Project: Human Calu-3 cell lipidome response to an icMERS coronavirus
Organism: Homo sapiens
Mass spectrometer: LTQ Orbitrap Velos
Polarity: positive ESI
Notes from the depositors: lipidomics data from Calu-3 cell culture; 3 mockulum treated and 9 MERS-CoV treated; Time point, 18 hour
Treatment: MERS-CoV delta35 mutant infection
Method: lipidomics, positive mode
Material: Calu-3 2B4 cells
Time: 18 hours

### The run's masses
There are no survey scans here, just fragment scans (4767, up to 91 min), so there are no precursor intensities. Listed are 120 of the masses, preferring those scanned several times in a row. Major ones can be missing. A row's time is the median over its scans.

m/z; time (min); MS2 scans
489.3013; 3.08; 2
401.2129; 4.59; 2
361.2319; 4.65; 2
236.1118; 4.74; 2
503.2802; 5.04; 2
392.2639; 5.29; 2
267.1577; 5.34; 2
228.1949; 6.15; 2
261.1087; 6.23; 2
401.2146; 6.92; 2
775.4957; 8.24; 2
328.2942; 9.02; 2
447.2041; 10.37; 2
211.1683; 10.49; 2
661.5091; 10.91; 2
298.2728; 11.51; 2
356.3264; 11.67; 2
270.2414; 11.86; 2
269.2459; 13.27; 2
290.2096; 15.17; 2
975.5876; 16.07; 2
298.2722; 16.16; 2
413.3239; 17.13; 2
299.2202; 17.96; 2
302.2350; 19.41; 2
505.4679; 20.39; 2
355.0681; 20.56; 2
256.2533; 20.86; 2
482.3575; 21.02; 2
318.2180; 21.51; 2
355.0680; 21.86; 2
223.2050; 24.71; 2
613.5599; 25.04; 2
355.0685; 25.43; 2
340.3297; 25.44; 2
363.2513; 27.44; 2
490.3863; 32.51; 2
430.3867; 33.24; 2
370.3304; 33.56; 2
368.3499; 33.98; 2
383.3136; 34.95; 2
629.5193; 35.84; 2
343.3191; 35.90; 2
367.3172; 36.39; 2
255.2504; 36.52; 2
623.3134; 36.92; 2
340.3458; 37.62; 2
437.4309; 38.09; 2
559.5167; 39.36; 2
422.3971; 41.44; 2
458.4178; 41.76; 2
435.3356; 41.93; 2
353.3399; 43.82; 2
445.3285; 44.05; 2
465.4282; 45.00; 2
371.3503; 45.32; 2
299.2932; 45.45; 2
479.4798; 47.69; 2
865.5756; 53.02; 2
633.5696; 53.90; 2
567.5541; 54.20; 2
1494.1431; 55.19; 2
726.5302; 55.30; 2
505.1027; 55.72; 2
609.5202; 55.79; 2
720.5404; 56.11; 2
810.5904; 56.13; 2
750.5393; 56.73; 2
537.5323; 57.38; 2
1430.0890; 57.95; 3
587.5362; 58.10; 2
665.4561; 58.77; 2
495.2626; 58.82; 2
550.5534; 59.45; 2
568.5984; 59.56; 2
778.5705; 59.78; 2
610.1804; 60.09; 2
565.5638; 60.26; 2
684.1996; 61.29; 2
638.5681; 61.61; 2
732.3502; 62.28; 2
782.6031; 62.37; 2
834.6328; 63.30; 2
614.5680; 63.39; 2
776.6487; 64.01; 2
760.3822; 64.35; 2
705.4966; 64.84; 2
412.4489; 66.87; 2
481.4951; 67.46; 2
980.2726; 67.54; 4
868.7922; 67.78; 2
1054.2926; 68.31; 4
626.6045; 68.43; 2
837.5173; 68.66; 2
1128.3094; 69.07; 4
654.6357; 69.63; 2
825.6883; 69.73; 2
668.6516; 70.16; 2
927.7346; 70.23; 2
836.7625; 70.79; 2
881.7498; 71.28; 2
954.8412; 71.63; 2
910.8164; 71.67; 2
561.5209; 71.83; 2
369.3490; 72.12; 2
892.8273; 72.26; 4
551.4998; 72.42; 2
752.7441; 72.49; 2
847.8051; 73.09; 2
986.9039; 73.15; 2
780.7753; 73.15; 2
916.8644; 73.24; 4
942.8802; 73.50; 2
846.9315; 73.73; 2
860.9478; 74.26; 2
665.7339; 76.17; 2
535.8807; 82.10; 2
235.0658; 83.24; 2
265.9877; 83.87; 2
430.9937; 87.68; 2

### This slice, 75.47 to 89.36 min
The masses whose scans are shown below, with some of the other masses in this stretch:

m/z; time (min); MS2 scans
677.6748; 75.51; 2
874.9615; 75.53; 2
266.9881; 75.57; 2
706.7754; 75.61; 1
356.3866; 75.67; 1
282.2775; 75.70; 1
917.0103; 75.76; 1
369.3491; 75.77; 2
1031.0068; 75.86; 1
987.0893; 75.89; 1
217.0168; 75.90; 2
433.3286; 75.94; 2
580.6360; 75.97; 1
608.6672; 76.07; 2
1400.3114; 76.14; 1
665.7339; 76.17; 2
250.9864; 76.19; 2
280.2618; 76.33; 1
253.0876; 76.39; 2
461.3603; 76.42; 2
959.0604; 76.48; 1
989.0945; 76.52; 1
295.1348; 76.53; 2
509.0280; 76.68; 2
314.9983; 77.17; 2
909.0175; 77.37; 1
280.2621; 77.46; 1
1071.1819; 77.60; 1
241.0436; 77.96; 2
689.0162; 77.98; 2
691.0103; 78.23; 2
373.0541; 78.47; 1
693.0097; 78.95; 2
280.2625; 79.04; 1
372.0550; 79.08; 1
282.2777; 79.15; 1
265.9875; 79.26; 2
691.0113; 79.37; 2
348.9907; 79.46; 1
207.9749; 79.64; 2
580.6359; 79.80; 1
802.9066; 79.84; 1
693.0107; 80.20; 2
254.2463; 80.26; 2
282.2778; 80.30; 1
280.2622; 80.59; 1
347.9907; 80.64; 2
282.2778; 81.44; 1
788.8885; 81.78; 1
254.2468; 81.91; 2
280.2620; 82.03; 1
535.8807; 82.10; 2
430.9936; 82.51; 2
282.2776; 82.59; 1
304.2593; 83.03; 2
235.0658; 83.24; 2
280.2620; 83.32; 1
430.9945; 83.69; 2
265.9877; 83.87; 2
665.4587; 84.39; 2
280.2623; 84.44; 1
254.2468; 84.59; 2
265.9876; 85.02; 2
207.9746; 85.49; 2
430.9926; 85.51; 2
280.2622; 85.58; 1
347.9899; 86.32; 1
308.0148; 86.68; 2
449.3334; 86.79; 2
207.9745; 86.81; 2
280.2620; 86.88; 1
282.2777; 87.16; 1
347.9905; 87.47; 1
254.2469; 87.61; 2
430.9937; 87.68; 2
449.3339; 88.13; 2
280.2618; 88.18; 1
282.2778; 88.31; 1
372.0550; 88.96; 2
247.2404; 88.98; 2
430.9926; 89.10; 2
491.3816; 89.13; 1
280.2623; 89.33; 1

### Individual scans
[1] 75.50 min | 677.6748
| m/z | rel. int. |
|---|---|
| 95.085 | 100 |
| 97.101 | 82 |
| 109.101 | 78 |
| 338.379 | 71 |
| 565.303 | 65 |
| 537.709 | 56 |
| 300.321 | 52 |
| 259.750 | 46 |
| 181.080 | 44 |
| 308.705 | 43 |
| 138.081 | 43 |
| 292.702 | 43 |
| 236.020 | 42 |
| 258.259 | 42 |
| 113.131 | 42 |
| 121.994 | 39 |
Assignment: Best ion formula, uncertain: C45H89O3+. This scan alone may not settle the call.

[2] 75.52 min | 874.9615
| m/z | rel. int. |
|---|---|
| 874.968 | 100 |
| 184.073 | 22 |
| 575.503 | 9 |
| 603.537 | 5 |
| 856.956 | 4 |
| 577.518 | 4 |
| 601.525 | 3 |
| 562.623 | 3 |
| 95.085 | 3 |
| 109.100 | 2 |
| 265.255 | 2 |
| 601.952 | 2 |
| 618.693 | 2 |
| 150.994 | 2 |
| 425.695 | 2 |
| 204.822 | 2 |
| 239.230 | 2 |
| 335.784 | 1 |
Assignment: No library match. No formula scored well. Losses from the precursor: H2O to 856.956. Fragments with one fitting formula: 95.085 C7H11+.

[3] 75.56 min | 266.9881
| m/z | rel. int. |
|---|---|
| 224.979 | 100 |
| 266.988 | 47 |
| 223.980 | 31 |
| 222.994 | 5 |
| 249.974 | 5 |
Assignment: Reads as inorganic or metal-containing ion.

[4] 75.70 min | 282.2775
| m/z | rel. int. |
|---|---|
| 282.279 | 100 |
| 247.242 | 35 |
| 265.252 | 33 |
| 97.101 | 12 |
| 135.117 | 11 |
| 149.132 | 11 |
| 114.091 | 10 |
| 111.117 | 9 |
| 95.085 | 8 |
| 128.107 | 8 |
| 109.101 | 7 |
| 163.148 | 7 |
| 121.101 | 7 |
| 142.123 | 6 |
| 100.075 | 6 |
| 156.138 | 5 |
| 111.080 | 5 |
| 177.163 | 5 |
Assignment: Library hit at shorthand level: FA 18:1 amide | C18H35NO | [M+H]+.
Peaks:
95.085 C7H11+ (loss of C11H25NO)
97.101 C7H13+ (loss of C11H23NO)
100.075 C5H10NO+ (loss of C13H26)
109.101 C8H13+ (loss of C10H23NO)
111.080 C7H11O+ (loss of C11H25N)
111.117 C8H15+ (loss of C10H21NO)
114.091 C6H12NO+ (loss of C12H24)
121.101 C9H13+
128.107 C7H14NO+ (loss of C11H22)
135.117 C10H15+
142.123 C8H16NO+ (loss of C10H20)
149.132 C11H17+
156.138 C9H18NO+ (loss of C9H18)
247.242 C18H31+ (loss of H2O + NH3)
265.252 C18H33O+ (loss of NH3)
282.279 precursor

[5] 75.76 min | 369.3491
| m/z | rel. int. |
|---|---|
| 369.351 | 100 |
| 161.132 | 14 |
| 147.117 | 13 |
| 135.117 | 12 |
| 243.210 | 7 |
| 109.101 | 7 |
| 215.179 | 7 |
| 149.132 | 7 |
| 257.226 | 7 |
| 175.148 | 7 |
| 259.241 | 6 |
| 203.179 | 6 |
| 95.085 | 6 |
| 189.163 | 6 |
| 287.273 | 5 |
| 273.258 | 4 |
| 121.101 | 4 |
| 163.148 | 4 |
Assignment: Ion formula C27H45+; adduct and structure open. Class: Steroids and steroid derivatives.
Peaks:
95.085 C7H11+
109.101 C8H13+
121.101 C9H13+
135.117 C10H15+
147.117 C11H15+
149.132 C11H17+
161.132 C12H17+
163.148 C12H19+
175.148 C13H19+ (loss of C14H26)
189.163 C14H21+ (loss of C13H24)
203.179 C15H23+ (loss of C12H22)
215.179 C16H23+ (loss of C11H22)
243.210 C18H27+ (loss of C9H18)
257.226 C19H29+ (loss of C8H16)
259.241 C19H31+ (loss of C8H14)
273.258 C20H33+ (loss of C7H12)
287.273 C21H35+ (loss of C6H10)
369.351 precursor

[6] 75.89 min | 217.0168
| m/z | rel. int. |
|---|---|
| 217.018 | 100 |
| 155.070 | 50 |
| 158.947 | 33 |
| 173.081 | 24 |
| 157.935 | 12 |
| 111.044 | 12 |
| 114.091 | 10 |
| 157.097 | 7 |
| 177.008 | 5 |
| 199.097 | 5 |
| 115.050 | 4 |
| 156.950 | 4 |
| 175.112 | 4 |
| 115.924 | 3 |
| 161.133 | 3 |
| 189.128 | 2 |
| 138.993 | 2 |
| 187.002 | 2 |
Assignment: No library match. No formula scored well. Fragments with one fitting formula: 111.044 C6H7O2+.

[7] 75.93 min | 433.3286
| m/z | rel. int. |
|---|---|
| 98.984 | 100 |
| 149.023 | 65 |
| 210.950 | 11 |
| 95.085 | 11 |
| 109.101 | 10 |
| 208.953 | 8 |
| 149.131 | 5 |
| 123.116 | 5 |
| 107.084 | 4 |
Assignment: Best ion formula, uncertain: C27H45O4+.

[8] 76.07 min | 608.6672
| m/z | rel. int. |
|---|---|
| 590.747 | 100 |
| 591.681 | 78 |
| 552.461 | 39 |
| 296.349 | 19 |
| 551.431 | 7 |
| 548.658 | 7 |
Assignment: Reads as inorganic or metal-containing ion.

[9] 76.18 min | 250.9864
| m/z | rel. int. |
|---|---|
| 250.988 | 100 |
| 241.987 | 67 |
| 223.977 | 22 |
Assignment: Reads as inorganic or metal-containing ion.

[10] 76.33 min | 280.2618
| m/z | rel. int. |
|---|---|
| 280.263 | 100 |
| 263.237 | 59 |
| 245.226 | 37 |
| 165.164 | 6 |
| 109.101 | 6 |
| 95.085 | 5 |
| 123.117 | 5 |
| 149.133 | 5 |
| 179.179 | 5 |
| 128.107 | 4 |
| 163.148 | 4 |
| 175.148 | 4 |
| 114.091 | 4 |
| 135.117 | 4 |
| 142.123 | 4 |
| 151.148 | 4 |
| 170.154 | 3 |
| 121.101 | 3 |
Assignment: Ion formula C18H34NO+; adduct and structure open.
Peaks:
95.085 C7H11+ (loss of C11H23NO)
109.101 C8H13+ (loss of C10H21NO)
114.091 C6H12NO+ (loss of C12H22)
121.101 C9H13+ (loss of C9H21NO)
123.117 C9H15+ (loss of C9H19NO)
128.107 C7H14NO+ (loss of C11H20)
135.117 C10H15+ (loss of C8H19NO)
142.123 C8H16NO+ (loss of C10H18)
149.133 C11H17+ (loss of C7H17NO)
151.148 C11H19+ (loss of C7H15NO)
163.148 C12H19+ (loss of C6H15NO)
165.164 C12H21+ (loss of C6H13NO)
170.154 C10H20NO+ (loss of C8H14)
179.179 C13H23+ (loss of C5H11NO)
245.226 C18H29+ (loss of H2O + NH3)
263.237 C18H31O+ (loss of NH3)
280.263 precursor

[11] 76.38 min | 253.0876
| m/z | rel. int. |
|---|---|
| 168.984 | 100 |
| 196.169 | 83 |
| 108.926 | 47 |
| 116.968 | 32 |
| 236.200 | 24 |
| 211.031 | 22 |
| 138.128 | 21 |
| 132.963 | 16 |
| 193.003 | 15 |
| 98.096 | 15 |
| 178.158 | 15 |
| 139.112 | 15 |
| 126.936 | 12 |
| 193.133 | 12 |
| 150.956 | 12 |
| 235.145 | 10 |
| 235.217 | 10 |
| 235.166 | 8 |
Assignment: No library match. No formula scored well. Fragments with one fitting formula: 139.112 C9H15O+.

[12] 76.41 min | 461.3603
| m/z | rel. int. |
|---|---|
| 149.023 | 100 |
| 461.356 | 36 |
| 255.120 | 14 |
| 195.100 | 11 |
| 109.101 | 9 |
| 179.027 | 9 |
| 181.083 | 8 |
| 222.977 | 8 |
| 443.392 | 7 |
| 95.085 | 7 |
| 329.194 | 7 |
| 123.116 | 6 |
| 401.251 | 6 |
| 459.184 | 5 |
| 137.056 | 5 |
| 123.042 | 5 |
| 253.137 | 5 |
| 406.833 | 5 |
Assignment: Best ion formula, uncertain: C29H49O4+. This scan alone may not settle the call.
Peaks:
95.085 C7H11+
109.101 C8H13+
123.116 C9H15+
149.023 C8H5O3+

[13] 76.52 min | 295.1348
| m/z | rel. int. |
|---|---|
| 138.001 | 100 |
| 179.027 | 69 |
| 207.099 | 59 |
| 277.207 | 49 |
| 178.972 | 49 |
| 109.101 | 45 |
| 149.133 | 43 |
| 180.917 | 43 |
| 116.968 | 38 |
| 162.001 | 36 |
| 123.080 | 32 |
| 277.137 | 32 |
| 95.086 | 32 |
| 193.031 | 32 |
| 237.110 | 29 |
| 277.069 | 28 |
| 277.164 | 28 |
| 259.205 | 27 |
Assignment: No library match. No formula scored well. Fragments with one fitting formula: 123.080 C8H11O+, 109.101 C8H13+, 95.086 C7H11+.

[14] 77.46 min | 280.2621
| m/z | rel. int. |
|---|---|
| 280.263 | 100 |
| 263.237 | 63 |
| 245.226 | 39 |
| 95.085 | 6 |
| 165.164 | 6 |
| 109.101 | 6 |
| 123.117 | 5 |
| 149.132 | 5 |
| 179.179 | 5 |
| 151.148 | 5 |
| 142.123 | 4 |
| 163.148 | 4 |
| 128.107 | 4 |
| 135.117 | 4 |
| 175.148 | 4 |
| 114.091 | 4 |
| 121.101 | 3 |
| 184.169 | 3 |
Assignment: Ion formula C18H34NO+; adduct and structure open. Class: Fatty Acyls.
Peaks:
95.085 C7H11+ (loss of C11H23NO)
109.101 C8H13+ (loss of C10H21NO)
114.091 C6H12NO+ (loss of C12H22)
121.101 C9H13+ (loss of C9H21NO)
123.117 C9H15+ (loss of C9H19NO)
128.107 C7H14NO+ (loss of C11H20)
135.117 C10H15+ (loss of C8H19NO)
142.123 C8H16NO+ (loss of C10H18)
149.132 C11H17+ (loss of C7H17NO)
151.148 C11H19+ (loss of C7H15NO)
163.148 C12H19+ (loss of C6H15NO)
165.164 C12H21+ (loss of C6H13NO)
179.179 C13H23+ (loss of C5H11NO)
184.169 C11H22NO+ (loss of C7H12)
245.226 C18H29+ (loss of H2O + NH3)
263.237 C18H31O+ (loss of NH3)
280.263 precursor

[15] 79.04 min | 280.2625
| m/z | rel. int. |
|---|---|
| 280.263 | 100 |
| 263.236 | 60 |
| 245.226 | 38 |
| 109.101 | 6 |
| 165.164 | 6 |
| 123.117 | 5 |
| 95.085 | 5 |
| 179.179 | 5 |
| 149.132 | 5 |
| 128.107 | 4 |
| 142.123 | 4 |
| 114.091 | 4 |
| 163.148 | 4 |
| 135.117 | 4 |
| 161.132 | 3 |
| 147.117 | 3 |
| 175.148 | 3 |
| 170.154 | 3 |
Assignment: Ion formula C18H34NO+; adduct and structure open.
Peaks:
95.085 C7H11+ (loss of C11H23NO)
109.101 C8H13+ (loss of C10H21NO)
114.091 C6H12NO+ (loss of C12H22)
123.117 C9H15+ (loss of C9H19NO)
128.107 C7H14NO+ (loss of C11H20)
135.117 C10H15+ (loss of C8H19NO)
142.123 C8H16NO+ (loss of C10H18)
147.117 C11H15+
149.132 C11H17+ (loss of C7H17NO)
163.148 C12H19+ (loss of C6H15NO)
165.164 C12H21+ (loss of C6H13NO)
170.154 C10H20NO+ (loss of C8H14)
179.179 C13H23+ (loss of C5H11NO)
245.226 C18H29+ (loss of H2O + NH3)
263.236 C18H31O+ (loss of NH3)
280.263 precursor

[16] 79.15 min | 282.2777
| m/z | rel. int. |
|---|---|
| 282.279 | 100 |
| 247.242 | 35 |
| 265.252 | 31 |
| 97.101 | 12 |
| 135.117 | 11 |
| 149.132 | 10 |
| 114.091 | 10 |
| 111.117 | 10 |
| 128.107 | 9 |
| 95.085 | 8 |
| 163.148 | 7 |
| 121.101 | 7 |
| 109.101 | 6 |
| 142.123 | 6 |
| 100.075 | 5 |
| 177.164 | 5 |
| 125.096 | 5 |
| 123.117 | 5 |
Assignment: C18H35NO, seen as [M+H]+: FA 18:1 amide. The chain is known only by its carbons and double bonds.
Peaks:
95.085 C7H11+ (loss of C11H25NO)
97.101 C7H13+ (loss of C11H23NO)
100.075 C5H10NO+ (loss of C13H26)
109.101 C8H13+ (loss of C10H23NO)
111.117 C8H15+ (loss of C10H21NO)
114.091 C6H12NO+ (loss of C12H24)
121.101 C9H13+
123.117 C9H15+ (loss of C9H21NO)
125.096 C8H13O+ (loss of C10H23N)
128.107 C7H14NO+ (loss of C11H22)
135.117 C10H15+
142.123 C8H16NO+ (loss of C10H20)
149.132 C11H17+
247.242 C18H31+ (loss of H2O + NH3)
265.252 C18H33O+ (loss of NH3)
282.279 precursor

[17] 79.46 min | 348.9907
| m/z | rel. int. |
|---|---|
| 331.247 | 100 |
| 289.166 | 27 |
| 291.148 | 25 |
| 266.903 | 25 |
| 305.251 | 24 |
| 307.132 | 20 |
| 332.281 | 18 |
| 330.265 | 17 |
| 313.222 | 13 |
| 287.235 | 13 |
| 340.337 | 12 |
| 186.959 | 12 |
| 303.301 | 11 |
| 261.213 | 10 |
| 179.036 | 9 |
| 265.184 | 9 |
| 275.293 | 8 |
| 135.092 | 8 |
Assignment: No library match. No formula scored well. Fragments with one fitting formula: 135.092 C8H11N2+.

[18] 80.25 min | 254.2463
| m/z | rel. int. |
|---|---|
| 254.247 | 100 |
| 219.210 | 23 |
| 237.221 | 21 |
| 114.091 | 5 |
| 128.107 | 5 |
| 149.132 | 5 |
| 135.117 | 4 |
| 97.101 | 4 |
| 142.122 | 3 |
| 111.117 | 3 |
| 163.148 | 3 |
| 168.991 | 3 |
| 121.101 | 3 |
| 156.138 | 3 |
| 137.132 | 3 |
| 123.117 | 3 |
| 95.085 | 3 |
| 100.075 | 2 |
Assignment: Ion formula C16H32NO+; adduct and structure open.
Peaks:
95.085 C7H11+ (loss of C9H21NO)
97.101 C7H13+ (loss of C9H19NO)
100.075 C5H10NO+ (loss of C11H22)
111.117 C8H15+ (loss of C8H17NO)
114.091 C6H12NO+ (loss of C10H20)
121.101 C9H13+
123.117 C9H15+ (loss of C7H17NO)
128.107 C7H14NO+ (loss of C9H18)
135.117 C10H15+
137.132 C10H17+ (loss of C6H15NO)
142.122 C8H16NO+ (loss of C8H16)
156.138 C9H18NO+ (loss of C7H14)
219.210 C16H27+ (loss of H2O + NH3)
237.221 C16H29O+ (loss of NH3)
254.247 precursor

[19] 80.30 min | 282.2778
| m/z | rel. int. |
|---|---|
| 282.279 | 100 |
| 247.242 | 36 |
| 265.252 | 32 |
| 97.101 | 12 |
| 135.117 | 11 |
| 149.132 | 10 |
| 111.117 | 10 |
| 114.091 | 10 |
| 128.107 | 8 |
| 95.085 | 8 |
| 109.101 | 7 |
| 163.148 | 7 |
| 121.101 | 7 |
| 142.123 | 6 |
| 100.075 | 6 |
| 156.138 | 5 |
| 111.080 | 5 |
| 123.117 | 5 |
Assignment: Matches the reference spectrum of FA 18:1 amide: C18H35NO, ion [M+H]+.
Peaks:
95.085 C7H11+ (loss of C11H25NO)
97.101 C7H13+ (loss of C11H23NO)
100.075 C5H10NO+ (loss of C13H26)
109.101 C8H13+ (loss of C10H23NO)
111.080 C7H11O+ (loss of C11H25N)
111.117 C8H15+ (loss of C10H21NO)
114.091 C6H12NO+ (loss of C12H24)
121.101 C9H13+
123.117 C9H15+ (loss of C9H21NO)
128.107 C7H14NO+ (loss of C11H22)
135.117 C10H15+
142.123 C8H16NO+ (loss of C10H20)
149.132 C11H17+
156.138 C9H18NO+ (loss of C9H18)
247.242 C18H31+ (loss of H2O + NH3)
265.252 C18H33O+ (loss of NH3)
282.279 precursor

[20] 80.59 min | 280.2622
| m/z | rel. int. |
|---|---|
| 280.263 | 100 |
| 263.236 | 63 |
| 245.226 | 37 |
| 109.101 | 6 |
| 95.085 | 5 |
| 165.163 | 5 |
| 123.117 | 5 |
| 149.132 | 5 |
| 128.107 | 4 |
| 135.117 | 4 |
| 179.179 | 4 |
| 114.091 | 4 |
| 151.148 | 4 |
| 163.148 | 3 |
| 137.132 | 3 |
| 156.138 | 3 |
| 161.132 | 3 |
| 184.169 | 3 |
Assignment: Ion formula C18H34NO+; adduct and structure open. Class: Fatty Acyls.
Peaks:
95.085 C7H11+ (loss of C11H23NO)
109.101 C8H13+ (loss of C10H21NO)
114.091 C6H12NO+ (loss of C12H22)
123.117 C9H15+ (loss of C9H19NO)
128.107 C7H14NO+ (loss of C11H20)
135.117 C10H15+ (loss of C8H19NO)
137.132 C10H17+ (loss of C8H17NO)
149.132 C11H17+ (loss of C7H17NO)
151.148 C11H19+ (loss of C7H15NO)
156.138 C9H18NO+ (loss of C9H16)
163.148 C12H19+ (loss of C6H15NO)
165.163 C12H21+ (loss of C6H13NO)
179.179 C13H23+ (loss of C5H11NO)
184.169 C11H22NO+ (loss of C7H12)
245.226 C18H29+ (loss of H2O + NH3)
263.236 C18H31O+ (loss of NH3)
280.263 precursor

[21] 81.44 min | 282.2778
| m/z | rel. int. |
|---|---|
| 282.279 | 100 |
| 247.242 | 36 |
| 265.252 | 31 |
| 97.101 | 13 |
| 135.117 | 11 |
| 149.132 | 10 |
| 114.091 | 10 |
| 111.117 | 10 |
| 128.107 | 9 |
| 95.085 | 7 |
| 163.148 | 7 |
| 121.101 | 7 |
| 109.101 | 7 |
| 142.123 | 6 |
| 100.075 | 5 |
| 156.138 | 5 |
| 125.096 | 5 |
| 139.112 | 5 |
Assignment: FA 18:1 amide, C18H35NO, [M+H]+ (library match). The chain is known only by its carbons and double bonds.
Peaks:
95.085 C7H11+ (loss of C11H25NO)
97.101 C7H13+ (loss of C11H23NO)
100.075 C5H10NO+ (loss of C13H26)
109.101 C8H13+ (loss of C10H23NO)
111.117 C8H15+ (loss of C10H21NO)
114.091 C6H12NO+ (loss of C12H24)
121.101 C9H13+
125.096 C8H13O+ (loss of C10H23N)
128.107 C7H14NO+ (loss of C11H22)
135.117 C10H15+
139.112 C9H15O+ (loss of C9H21N)
142.123 C8H16NO+ (loss of C10H20)
149.132 C11H17+
156.138 C9H18NO+ (loss of C9H18)
247.242 C18H31+ (loss of H2O + NH3)
265.252 C18H33O+ (loss of NH3)
282.279 precursor

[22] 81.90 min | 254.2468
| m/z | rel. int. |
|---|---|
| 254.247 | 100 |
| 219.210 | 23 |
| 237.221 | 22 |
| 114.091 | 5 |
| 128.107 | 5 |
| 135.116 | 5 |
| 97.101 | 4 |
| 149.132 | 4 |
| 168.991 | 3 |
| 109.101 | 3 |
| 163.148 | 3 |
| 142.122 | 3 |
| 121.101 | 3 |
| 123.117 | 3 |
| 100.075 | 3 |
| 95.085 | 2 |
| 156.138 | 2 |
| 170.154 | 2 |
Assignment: Ion formula C16H32NO+; adduct and structure open.
Peaks:
95.085 C7H11+ (loss of C9H21NO)
97.101 C7H13+ (loss of C9H19NO)
100.075 C5H10NO+ (loss of C11H22)
109.101 C8H13+ (loss of C8H19NO)
114.091 C6H12NO+ (loss of C10H20)
121.101 C9H13+
123.117 C9H15+ (loss of C7H17NO)
128.107 C7H14NO+ (loss of C9H18)
135.116 C10H15+
142.122 C8H16NO+ (loss of C8H16)
156.138 C9H18NO+ (loss of C7H14)
170.154 C10H20NO+ (loss of C6H12)
219.210 C16H27+ (loss of H2O + NH3)
237.221 C16H29O+ (loss of NH3)
254.247 precursor

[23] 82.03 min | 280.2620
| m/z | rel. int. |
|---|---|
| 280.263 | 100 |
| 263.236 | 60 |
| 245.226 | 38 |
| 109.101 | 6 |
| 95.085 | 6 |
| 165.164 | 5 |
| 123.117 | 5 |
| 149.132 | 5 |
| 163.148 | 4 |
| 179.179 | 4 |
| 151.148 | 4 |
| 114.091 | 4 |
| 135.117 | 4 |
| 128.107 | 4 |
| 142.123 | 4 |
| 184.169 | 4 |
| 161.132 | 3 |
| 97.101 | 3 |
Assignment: Ion formula C18H34NO+; adduct and structure open.
Peaks:
95.085 C7H11+ (loss of C11H23NO)
97.101 C7H13+ (loss of C11H21NO)
109.101 C8H13+ (loss of C10H21NO)
114.091 C6H12NO+ (loss of C12H22)
123.117 C9H15+ (loss of C9H19NO)
128.107 C7H14NO+ (loss of C11H20)
135.117 C10H15+ (loss of C8H19NO)
142.123 C8H16NO+ (loss of C10H18)
149.132 C11H17+ (loss of C7H17NO)
151.148 C11H19+ (loss of C7H15NO)
163.148 C12H19+ (loss of C6H15NO)
165.164 C12H21+ (loss of C6H13NO)
179.179 C13H23+ (loss of C5H11NO)
184.169 C11H22NO+ (loss of C7H12)
245.226 C18H29+ (loss of H2O + NH3)
263.236 C18H31O+ (loss of NH3)
280.263 precursor

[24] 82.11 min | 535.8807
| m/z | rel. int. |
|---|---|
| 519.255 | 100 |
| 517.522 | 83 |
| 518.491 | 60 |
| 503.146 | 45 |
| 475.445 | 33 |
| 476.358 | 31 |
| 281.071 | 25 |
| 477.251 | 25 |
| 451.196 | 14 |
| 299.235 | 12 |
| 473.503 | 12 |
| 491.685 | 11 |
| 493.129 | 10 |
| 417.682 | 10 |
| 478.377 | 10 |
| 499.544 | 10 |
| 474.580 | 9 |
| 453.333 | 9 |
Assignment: Reads as inorganic or metal-containing ion. This scan alone may not settle the call.

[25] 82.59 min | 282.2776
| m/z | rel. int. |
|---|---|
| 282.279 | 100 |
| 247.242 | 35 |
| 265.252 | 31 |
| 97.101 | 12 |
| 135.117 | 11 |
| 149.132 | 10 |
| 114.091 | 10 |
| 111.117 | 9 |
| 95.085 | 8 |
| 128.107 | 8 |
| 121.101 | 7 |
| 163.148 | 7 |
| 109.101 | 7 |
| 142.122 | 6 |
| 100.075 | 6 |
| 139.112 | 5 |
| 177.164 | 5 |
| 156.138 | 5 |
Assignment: FA 18:1 amide, C18H35NO, [M+H]+ (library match).
Peaks:
95.085 C7H11+ (loss of C11H25NO)
97.101 C7H13+ (loss of C11H23NO)
100.075 C5H10NO+ (loss of C13H26)
109.101 C8H13+ (loss of C10H23NO)
111.117 C8H15+ (loss of C10H21NO)
114.091 C6H12NO+ (loss of C12H24)
121.101 C9H13+
128.107 C7H14NO+ (loss of C11H22)
135.117 C10H15+
139.112 C9H15O+ (loss of C9H21N)
142.122 C8H16NO+ (loss of C10H20)
149.132 C11H17+
156.138 C9H18NO+ (loss of C9H18)
247.242 C18H31+ (loss of H2O + NH3)
265.252 C18H33O+ (loss of NH3)
282.279 precursor

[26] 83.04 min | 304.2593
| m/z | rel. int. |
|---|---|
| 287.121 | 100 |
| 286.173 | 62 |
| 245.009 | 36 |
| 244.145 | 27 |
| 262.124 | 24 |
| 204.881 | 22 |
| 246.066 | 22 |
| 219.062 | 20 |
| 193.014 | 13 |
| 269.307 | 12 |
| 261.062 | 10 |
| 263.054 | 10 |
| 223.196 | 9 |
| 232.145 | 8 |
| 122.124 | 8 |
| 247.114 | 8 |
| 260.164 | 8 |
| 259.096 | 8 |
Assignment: Ion formula C18H35NNaO+; adduct and structure open. Another ion of the same compound would help confirm this. Much of the strong signal is not assigned to this ion.

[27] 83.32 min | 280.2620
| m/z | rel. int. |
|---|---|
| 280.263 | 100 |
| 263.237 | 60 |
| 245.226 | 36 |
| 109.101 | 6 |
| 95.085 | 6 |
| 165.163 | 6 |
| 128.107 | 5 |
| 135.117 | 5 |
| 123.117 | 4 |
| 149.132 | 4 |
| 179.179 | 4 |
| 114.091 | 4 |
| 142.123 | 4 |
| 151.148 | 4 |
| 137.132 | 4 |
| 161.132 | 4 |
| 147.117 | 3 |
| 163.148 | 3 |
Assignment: Ion formula C18H34NO+; adduct and structure open.
Peaks:
95.085 C7H11+ (loss of C11H23NO)
109.101 C8H13+ (loss of C10H21NO)
114.091 C6H12NO+ (loss of C12H22)
123.117 C9H15+ (loss of C9H19NO)
128.107 C7H14NO+ (loss of C11H20)
135.117 C10H15+ (loss of C8H19NO)
137.132 C10H17+ (loss of C8H17NO)
142.123 C8H16NO+ (loss of C10H18)
147.117 C11H15+
149.132 C11H17+ (loss of C7H17NO)
151.148 C11H19+ (loss of C7H15NO)
163.148 C12H19+ (loss of C6H15NO)
165.163 C12H21+ (loss of C6H13NO)
179.179 C13H23+ (loss of C5H11NO)
245.226 C18H29+ (loss of H2O + NH3)
263.237 C18H31O+ (loss of NH3)
280.263 precursor

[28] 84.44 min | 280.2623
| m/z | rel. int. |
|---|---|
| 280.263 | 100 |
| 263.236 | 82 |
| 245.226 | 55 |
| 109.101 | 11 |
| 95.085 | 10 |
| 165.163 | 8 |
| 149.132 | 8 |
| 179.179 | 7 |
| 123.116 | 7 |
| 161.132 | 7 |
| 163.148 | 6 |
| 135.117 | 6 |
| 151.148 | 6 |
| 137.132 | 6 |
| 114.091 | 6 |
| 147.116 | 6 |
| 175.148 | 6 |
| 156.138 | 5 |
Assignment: Ion formula C18H34NO+; adduct and structure open.
Peaks:
95.085 C7H11+ (loss of C11H23NO)
109.101 C8H13+ (loss of C10H21NO)
114.091 C6H12NO+ (loss of C12H22)
123.116 C9H15+ (loss of C9H19NO)
135.117 C10H15+ (loss of C8H19NO)
137.132 C10H17+ (loss of C8H17NO)
147.116 C11H15+
149.132 C11H17+ (loss of C7H17NO)
151.148 C11H19+ (loss of C7H15NO)
156.138 C9H18NO+ (loss of C9H16)
163.148 C12H19+ (loss of C6H15NO)
165.163 C12H21+ (loss of C6H13NO)
179.179 C13H23+ (loss of C5H11NO)
245.226 C18H29+ (loss of H2O + NH3)
263.236 C18H31O+ (loss of NH3)
280.263 precursor

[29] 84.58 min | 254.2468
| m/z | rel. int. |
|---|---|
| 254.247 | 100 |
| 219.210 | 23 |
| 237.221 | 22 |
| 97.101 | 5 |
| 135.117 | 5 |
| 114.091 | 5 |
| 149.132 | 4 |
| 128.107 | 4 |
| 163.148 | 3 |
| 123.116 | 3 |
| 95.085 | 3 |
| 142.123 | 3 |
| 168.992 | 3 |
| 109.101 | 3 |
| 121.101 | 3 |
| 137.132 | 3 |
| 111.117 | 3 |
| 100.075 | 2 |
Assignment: C16H32NO+; most likely C16H31NO as [M+H]+. No structure assigned.
Peaks:
95.085 C7H11+ (loss of C9H21NO)
97.101 C7H13+ (loss of C9H19NO)
100.075 C5H10NO+ (loss of C11H22)
109.101 C8H13+ (loss of C8H19NO)
111.117 C8H15+ (loss of C8H17NO)
114.091 C6H12NO+ (loss of C10H20)
121.101 C9H13+
123.116 C9H15+ (loss of C7H17NO)
128.107 C7H14NO+ (loss of C9H18)
135.117 C10H15+
137.132 C10H17+ (loss of C6H15NO)
142.123 C8H16NO+ (loss of C8H16)
219.210 C16H27+ (loss of H2O + NH3)
237.221 C16H29O+ (loss of NH3)
254.247 precursor

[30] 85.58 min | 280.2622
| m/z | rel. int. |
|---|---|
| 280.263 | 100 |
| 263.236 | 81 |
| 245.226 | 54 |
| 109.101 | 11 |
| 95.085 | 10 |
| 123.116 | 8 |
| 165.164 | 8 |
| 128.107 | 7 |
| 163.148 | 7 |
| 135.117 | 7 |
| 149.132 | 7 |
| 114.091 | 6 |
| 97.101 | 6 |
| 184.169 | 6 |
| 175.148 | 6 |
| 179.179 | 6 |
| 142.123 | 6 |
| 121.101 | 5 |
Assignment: Ion formula C18H34NO+; adduct and structure open.
Peaks:
95.085 C7H11+ (loss of C11H23NO)
97.101 C7H13+ (loss of C11H21NO)
109.101 C8H13+ (loss of C10H21NO)
114.091 C6H12NO+ (loss of C12H22)
121.101 C9H13+ (loss of C9H21NO)
123.116 C9H15+ (loss of C9H19NO)
128.107 C7H14NO+ (loss of C11H20)
135.117 C10H15+ (loss of C8H19NO)
142.123 C8H16NO+ (loss of C10H18)
149.132 C11H17+ (loss of C7H17NO)
163.148 C12H19+ (loss of C6H15NO)
165.164 C12H21+ (loss of C6H13NO)
179.179 C13H23+ (loss of C5H11NO)
184.169 C11H22NO+ (loss of C7H12)
245.226 C18H29+ (loss of H2O + NH3)
263.236 C18H31O+ (loss of NH3)
280.263 precursor

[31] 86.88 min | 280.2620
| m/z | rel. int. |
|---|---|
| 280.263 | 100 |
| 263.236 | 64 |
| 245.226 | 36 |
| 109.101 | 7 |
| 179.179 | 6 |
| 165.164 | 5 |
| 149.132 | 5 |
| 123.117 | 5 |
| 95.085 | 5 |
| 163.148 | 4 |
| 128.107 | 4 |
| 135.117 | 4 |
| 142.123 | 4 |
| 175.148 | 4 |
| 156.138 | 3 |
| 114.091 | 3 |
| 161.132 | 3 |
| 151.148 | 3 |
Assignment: Ion formula C18H34NO+; adduct and structure open.
Peaks:
95.085 C7H11+ (loss of C11H23NO)
109.101 C8H13+ (loss of C10H21NO)
114.091 C6H12NO+ (loss of C12H22)
123.117 C9H15+ (loss of C9H19NO)
128.107 C7H14NO+ (loss of C11H20)
135.117 C10H15+ (loss of C8H19NO)
142.123 C8H16NO+ (loss of C10H18)
149.132 C11H17+ (loss of C7H17NO)
151.148 C11H19+ (loss of C7H15NO)
156.138 C9H18NO+ (loss of C9H16)
163.148 C12H19+ (loss of C6H15NO)
165.164 C12H21+ (loss of C6H13NO)
179.179 C13H23+ (loss of C5H11NO)
245.226 C18H29+ (loss of H2O + NH3)
263.236 C18H31O+ (loss of NH3)
280.263 precursor

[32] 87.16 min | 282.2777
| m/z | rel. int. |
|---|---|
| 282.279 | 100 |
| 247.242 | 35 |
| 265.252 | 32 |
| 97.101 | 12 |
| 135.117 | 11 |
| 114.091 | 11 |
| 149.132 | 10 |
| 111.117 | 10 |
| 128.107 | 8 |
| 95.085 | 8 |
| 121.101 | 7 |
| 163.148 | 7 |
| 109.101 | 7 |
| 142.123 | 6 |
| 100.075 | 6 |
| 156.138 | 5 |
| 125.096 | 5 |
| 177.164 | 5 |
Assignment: C18H35NO, seen as [M+H]+: FA 18:1 amide. Double-bond position and branching are not determined.
Peaks:
95.085 C7H11+ (loss of C11H25NO)
97.101 C7H13+ (loss of C11H23NO)
100.075 C5H10NO+ (loss of C13H26)
109.101 C8H13+ (loss of C10H23NO)
111.117 C8H15+ (loss of C10H21NO)
114.091 C6H12NO+ (loss of C12H24)
121.101 C9H13+
125.096 C8H13O+ (loss of C10H23N)
128.107 C7H14NO+ (loss of C11H22)
135.117 C10H15+
142.123 C8H16NO+ (loss of C10H20)
149.132 C11H17+
156.138 C9H18NO+ (loss of C9H18)
247.242 C18H31+ (loss of H2O + NH3)
265.252 C18H33O+ (loss of NH3)
282.279 precursor

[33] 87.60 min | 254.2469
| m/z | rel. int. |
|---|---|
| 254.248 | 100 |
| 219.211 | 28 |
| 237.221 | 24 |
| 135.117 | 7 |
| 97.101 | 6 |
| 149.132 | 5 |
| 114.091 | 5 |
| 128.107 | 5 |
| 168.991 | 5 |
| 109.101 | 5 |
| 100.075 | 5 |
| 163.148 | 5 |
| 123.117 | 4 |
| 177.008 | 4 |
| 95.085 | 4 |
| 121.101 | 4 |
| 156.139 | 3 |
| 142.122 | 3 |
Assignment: Ion formula C16H32NO+; adduct and structure open. Class: Fatty Acyls.
Peaks:
95.085 C7H11+ (loss of C9H21NO)
97.101 C7H13+ (loss of C9H19NO)
100.075 C5H10NO+ (loss of C11H22)
109.101 C8H13+ (loss of C8H19NO)
114.091 C6H12NO+ (loss of C10H20)
121.101 C9H13+
123.117 C9H15+ (loss of C7H17NO)
128.107 C7H14NO+ (loss of C9H18)
135.117 C10H15+
142.122 C8H16NO+ (loss of C8H16)
156.139 C9H18NO+ (loss of C7H14)
219.211 C16H27+ (loss of H2O + NH3)
237.221 C16H29O+ (loss of NH3)
254.248 precursor

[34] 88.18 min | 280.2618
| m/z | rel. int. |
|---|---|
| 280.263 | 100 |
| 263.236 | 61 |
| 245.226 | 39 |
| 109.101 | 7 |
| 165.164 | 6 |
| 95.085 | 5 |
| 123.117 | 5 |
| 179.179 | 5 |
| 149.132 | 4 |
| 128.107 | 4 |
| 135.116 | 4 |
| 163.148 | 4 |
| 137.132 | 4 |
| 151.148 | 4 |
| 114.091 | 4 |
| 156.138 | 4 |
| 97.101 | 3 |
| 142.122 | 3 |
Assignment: Ion formula C18H34NO+; adduct and structure open.
Peaks:
95.085 C7H11+ (loss of C11H23NO)
97.101 C7H13+ (loss of C11H21NO)
109.101 C8H13+ (loss of C10H21NO)
114.091 C6H12NO+ (loss of C12H22)
123.117 C9H15+ (loss of C9H19NO)
128.107 C7H14NO+ (loss of C11H20)
135.116 C10H15+ (loss of C8H19NO)
137.132 C10H17+ (loss of C8H17NO)
142.122 C8H16NO+ (loss of C10H18)
149.132 C11H17+ (loss of C7H17NO)
151.148 C11H19+ (loss of C7H15NO)
156.138 C9H18NO+ (loss of C9H16)
163.148 C12H19+ (loss of C6H15NO)
165.164 C12H21+ (loss of C6H13NO)
179.179 C13H23+ (loss of C5H11NO)
245.226 C18H29+ (loss of H2O + NH3)
263.236 C18H31O+ (loss of NH3)
280.263 precursor

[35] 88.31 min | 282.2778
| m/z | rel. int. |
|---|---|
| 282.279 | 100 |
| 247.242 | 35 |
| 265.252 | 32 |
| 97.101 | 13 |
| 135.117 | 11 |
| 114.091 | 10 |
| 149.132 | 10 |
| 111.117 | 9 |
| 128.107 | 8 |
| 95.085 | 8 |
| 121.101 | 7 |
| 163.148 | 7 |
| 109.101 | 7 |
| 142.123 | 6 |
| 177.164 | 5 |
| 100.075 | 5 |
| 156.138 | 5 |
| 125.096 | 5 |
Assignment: Lipid FA 18:1 amide (C18H35NO, [M+H]+), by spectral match.
Peaks:
95.085 C7H11+ (loss of C11H25NO)
97.101 C7H13+ (loss of C11H23NO)
100.075 C5H10NO+ (loss of C13H26)
109.101 C8H13+ (loss of C10H23NO)
111.117 C8H15+ (loss of C10H21NO)
114.091 C6H12NO+ (loss of C12H24)
121.101 C9H13+
125.096 C8H13O+ (loss of C10H23N)
128.107 C7H14NO+ (loss of C11H22)
135.117 C10H15+
142.123 C8H16NO+ (loss of C10H20)
149.132 C11H17+
156.138 C9H18NO+ (loss of C9H18)
247.242 C18H31+ (loss of H2O + NH3)
265.252 C18H33O+ (loss of NH3)
282.279 precursor

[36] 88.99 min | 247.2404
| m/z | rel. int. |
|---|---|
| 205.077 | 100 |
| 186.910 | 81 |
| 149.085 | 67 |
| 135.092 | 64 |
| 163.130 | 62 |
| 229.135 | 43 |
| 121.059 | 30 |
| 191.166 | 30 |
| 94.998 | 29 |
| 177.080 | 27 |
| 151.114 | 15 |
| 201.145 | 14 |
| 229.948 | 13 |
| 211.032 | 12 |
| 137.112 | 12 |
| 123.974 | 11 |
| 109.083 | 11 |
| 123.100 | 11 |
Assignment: Ion formula C18H31+; adduct and structure open. This scan alone may not settle the call. Much of the strong signal is not assigned to this ion.

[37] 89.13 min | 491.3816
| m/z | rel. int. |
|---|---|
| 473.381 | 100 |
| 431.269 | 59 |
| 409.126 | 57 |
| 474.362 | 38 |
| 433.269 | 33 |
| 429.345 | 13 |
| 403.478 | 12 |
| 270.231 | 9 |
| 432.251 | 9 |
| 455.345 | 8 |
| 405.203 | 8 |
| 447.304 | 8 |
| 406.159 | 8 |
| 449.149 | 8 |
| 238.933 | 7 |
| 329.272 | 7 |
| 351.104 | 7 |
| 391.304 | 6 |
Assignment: Best ion formula, uncertain: C29H51N2O4+.

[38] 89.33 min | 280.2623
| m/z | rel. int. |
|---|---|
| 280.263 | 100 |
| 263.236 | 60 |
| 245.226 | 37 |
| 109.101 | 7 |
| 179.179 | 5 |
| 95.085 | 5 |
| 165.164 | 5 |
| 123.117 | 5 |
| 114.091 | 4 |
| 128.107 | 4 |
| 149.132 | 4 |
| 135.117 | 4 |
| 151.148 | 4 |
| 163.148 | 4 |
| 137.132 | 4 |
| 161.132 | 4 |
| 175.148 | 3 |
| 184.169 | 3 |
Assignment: Ion formula C18H34NO+; adduct and structure open.
Peaks:
95.085 C7H11+ (loss of C11H23NO)
109.101 C8H13+ (loss of C10H21NO)
114.091 C6H12NO+ (loss of C12H22)
123.117 C9H15+ (loss of C9H19NO)
128.107 C7H14NO+ (loss of C11H20)
135.117 C10H15+ (loss of C8H19NO)
137.132 C10H17+ (loss of C8H17NO)
149.132 C11H17+ (loss of C7H17NO)
151.148 C11H19+ (loss of C7H15NO)
163.148 C12H19+ (loss of C6H15NO)
165.164 C12H21+ (loss of C6H13NO)
179.179 C13H23+ (loss of C5H11NO)
184.169 C11H22NO+ (loss of C7H12)
245.226 C18H29+ (loss of H2O + NH3)
263.236 C18H31O+ (loss of NH3)
280.263 precursor

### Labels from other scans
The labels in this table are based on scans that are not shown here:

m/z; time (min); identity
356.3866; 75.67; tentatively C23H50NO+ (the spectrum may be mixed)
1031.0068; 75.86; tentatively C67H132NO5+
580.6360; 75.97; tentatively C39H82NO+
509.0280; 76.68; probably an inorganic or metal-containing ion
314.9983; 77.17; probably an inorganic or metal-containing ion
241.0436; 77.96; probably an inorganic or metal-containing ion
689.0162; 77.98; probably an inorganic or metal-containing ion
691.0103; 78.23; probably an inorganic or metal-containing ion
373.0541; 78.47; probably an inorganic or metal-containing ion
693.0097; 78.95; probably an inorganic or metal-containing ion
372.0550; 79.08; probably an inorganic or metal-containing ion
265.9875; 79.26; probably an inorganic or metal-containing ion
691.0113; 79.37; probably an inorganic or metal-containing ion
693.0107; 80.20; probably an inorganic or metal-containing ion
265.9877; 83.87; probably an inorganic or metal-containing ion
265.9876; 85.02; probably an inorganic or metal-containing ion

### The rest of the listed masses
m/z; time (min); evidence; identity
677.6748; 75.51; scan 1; tentatively C45H89O3+
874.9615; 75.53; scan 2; not assigned
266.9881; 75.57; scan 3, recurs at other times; probably an inorganic or metal-containing ion (perhaps background, or a peak's tail)
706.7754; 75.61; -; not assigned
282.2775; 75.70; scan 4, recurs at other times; putatively FA 18:1 amide, C18H35NO [M+H]+, usually a lab contaminant (perhaps background, or a peak's tail)
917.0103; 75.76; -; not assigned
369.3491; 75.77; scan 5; C27H45+
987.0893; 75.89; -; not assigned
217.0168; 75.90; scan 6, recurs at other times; not assigned (perhaps background, or a peak's tail)
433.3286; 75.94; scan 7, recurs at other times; tentatively C27H45O4+ (perhaps background, or a peak's tail)
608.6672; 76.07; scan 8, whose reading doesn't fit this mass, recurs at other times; not assigned (perhaps background, or a peak's tail)
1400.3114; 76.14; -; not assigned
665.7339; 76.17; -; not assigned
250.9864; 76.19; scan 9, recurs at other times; probably an inorganic or metal-containing ion (perhaps background, or a peak's tail)
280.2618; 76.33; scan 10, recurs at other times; C18H34NO+ (perhaps background, or a peak's tail)
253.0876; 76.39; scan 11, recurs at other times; not assigned (perhaps background, or a peak's tail)
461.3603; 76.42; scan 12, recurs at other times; tentatively C29H49O4+ (perhaps background, or a peak's tail)
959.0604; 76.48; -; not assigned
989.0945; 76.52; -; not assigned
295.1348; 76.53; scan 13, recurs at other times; not assigned (perhaps background, or a peak's tail)
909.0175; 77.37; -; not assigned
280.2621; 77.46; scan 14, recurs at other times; C18H34NO+ (perhaps background, or a peak's tail)
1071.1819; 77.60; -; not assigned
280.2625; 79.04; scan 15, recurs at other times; C18H34NO+ (perhaps background, or a peak's tail)
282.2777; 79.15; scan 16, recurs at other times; putatively FA 18:1 amide, C18H35NO [M+H]+, usually a lab contaminant (perhaps background, or a peak's tail)
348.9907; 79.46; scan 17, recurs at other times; not assigned (perhaps background, or a peak's tail)
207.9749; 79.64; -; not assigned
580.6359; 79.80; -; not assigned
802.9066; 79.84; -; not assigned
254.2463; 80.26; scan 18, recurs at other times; C16H32NO+ (perhaps background, or a peak's tail)
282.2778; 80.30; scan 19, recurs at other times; putatively FA 18:1 amide, C18H35NO [M+H]+, usually a lab contaminant (perhaps background, or a peak's tail)
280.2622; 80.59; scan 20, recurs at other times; C18H34NO+ (perhaps background, or a peak's tail)
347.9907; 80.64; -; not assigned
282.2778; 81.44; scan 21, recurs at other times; putatively FA 18:1 amide, C18H35NO [M+H]+, usually a lab contaminant (perhaps background, or a peak's tail)
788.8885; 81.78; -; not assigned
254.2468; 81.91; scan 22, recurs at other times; C16H32NO+ (perhaps background, or a peak's tail)
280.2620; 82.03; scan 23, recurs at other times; C18H34NO+ (perhaps background, or a peak's tail)
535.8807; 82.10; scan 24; probably an inorganic or metal-containing ion
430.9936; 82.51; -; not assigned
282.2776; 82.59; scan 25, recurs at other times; putatively FA 18:1 amide, C18H35NO [M+H]+, usually a lab contaminant (perhaps background, or a peak's tail)
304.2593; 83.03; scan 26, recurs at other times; probably C18H35NNaO+ (the spectrum may be mixed) (perhaps background, or a peak's tail)
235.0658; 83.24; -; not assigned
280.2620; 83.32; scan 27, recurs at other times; C18H34NO+ (perhaps background, or a peak's tail)
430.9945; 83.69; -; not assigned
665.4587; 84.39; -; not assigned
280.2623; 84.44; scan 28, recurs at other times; C18H34NO+ (perhaps background, or a peak's tail)
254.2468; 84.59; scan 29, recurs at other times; probably C16H31NO [M+H]+ (perhaps background, or a peak's tail)
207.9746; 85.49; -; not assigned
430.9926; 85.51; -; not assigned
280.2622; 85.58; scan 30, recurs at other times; C18H34NO+ (perhaps background, or a peak's tail)
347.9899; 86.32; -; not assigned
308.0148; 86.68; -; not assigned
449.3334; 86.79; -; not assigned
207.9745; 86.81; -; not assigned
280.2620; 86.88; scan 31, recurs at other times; C18H34NO+ (perhaps background, or a peak's tail)
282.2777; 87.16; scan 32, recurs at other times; putatively FA 18:1 amide, C18H35NO [M+H]+, usually a lab contaminant (perhaps background, or a peak's tail)
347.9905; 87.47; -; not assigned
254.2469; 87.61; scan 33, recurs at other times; C16H32NO+ (perhaps background, or a peak's tail)
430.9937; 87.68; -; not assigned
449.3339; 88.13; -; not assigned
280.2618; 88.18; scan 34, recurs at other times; C18H34NO+ (perhaps background, or a peak's tail)
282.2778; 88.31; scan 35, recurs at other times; putatively FA 18:1 amide, C18H35NO [M+H]+, usually a lab contaminant (perhaps background, or a peak's tail)
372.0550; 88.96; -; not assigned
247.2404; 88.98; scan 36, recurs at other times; probably C18H31+ (the spectrum may be mixed) (perhaps background, or a peak's tail)
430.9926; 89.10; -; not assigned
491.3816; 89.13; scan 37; tentatively C29H51N2O4+
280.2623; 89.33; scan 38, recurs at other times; C18H34NO+ (perhaps background, or a peak's tail)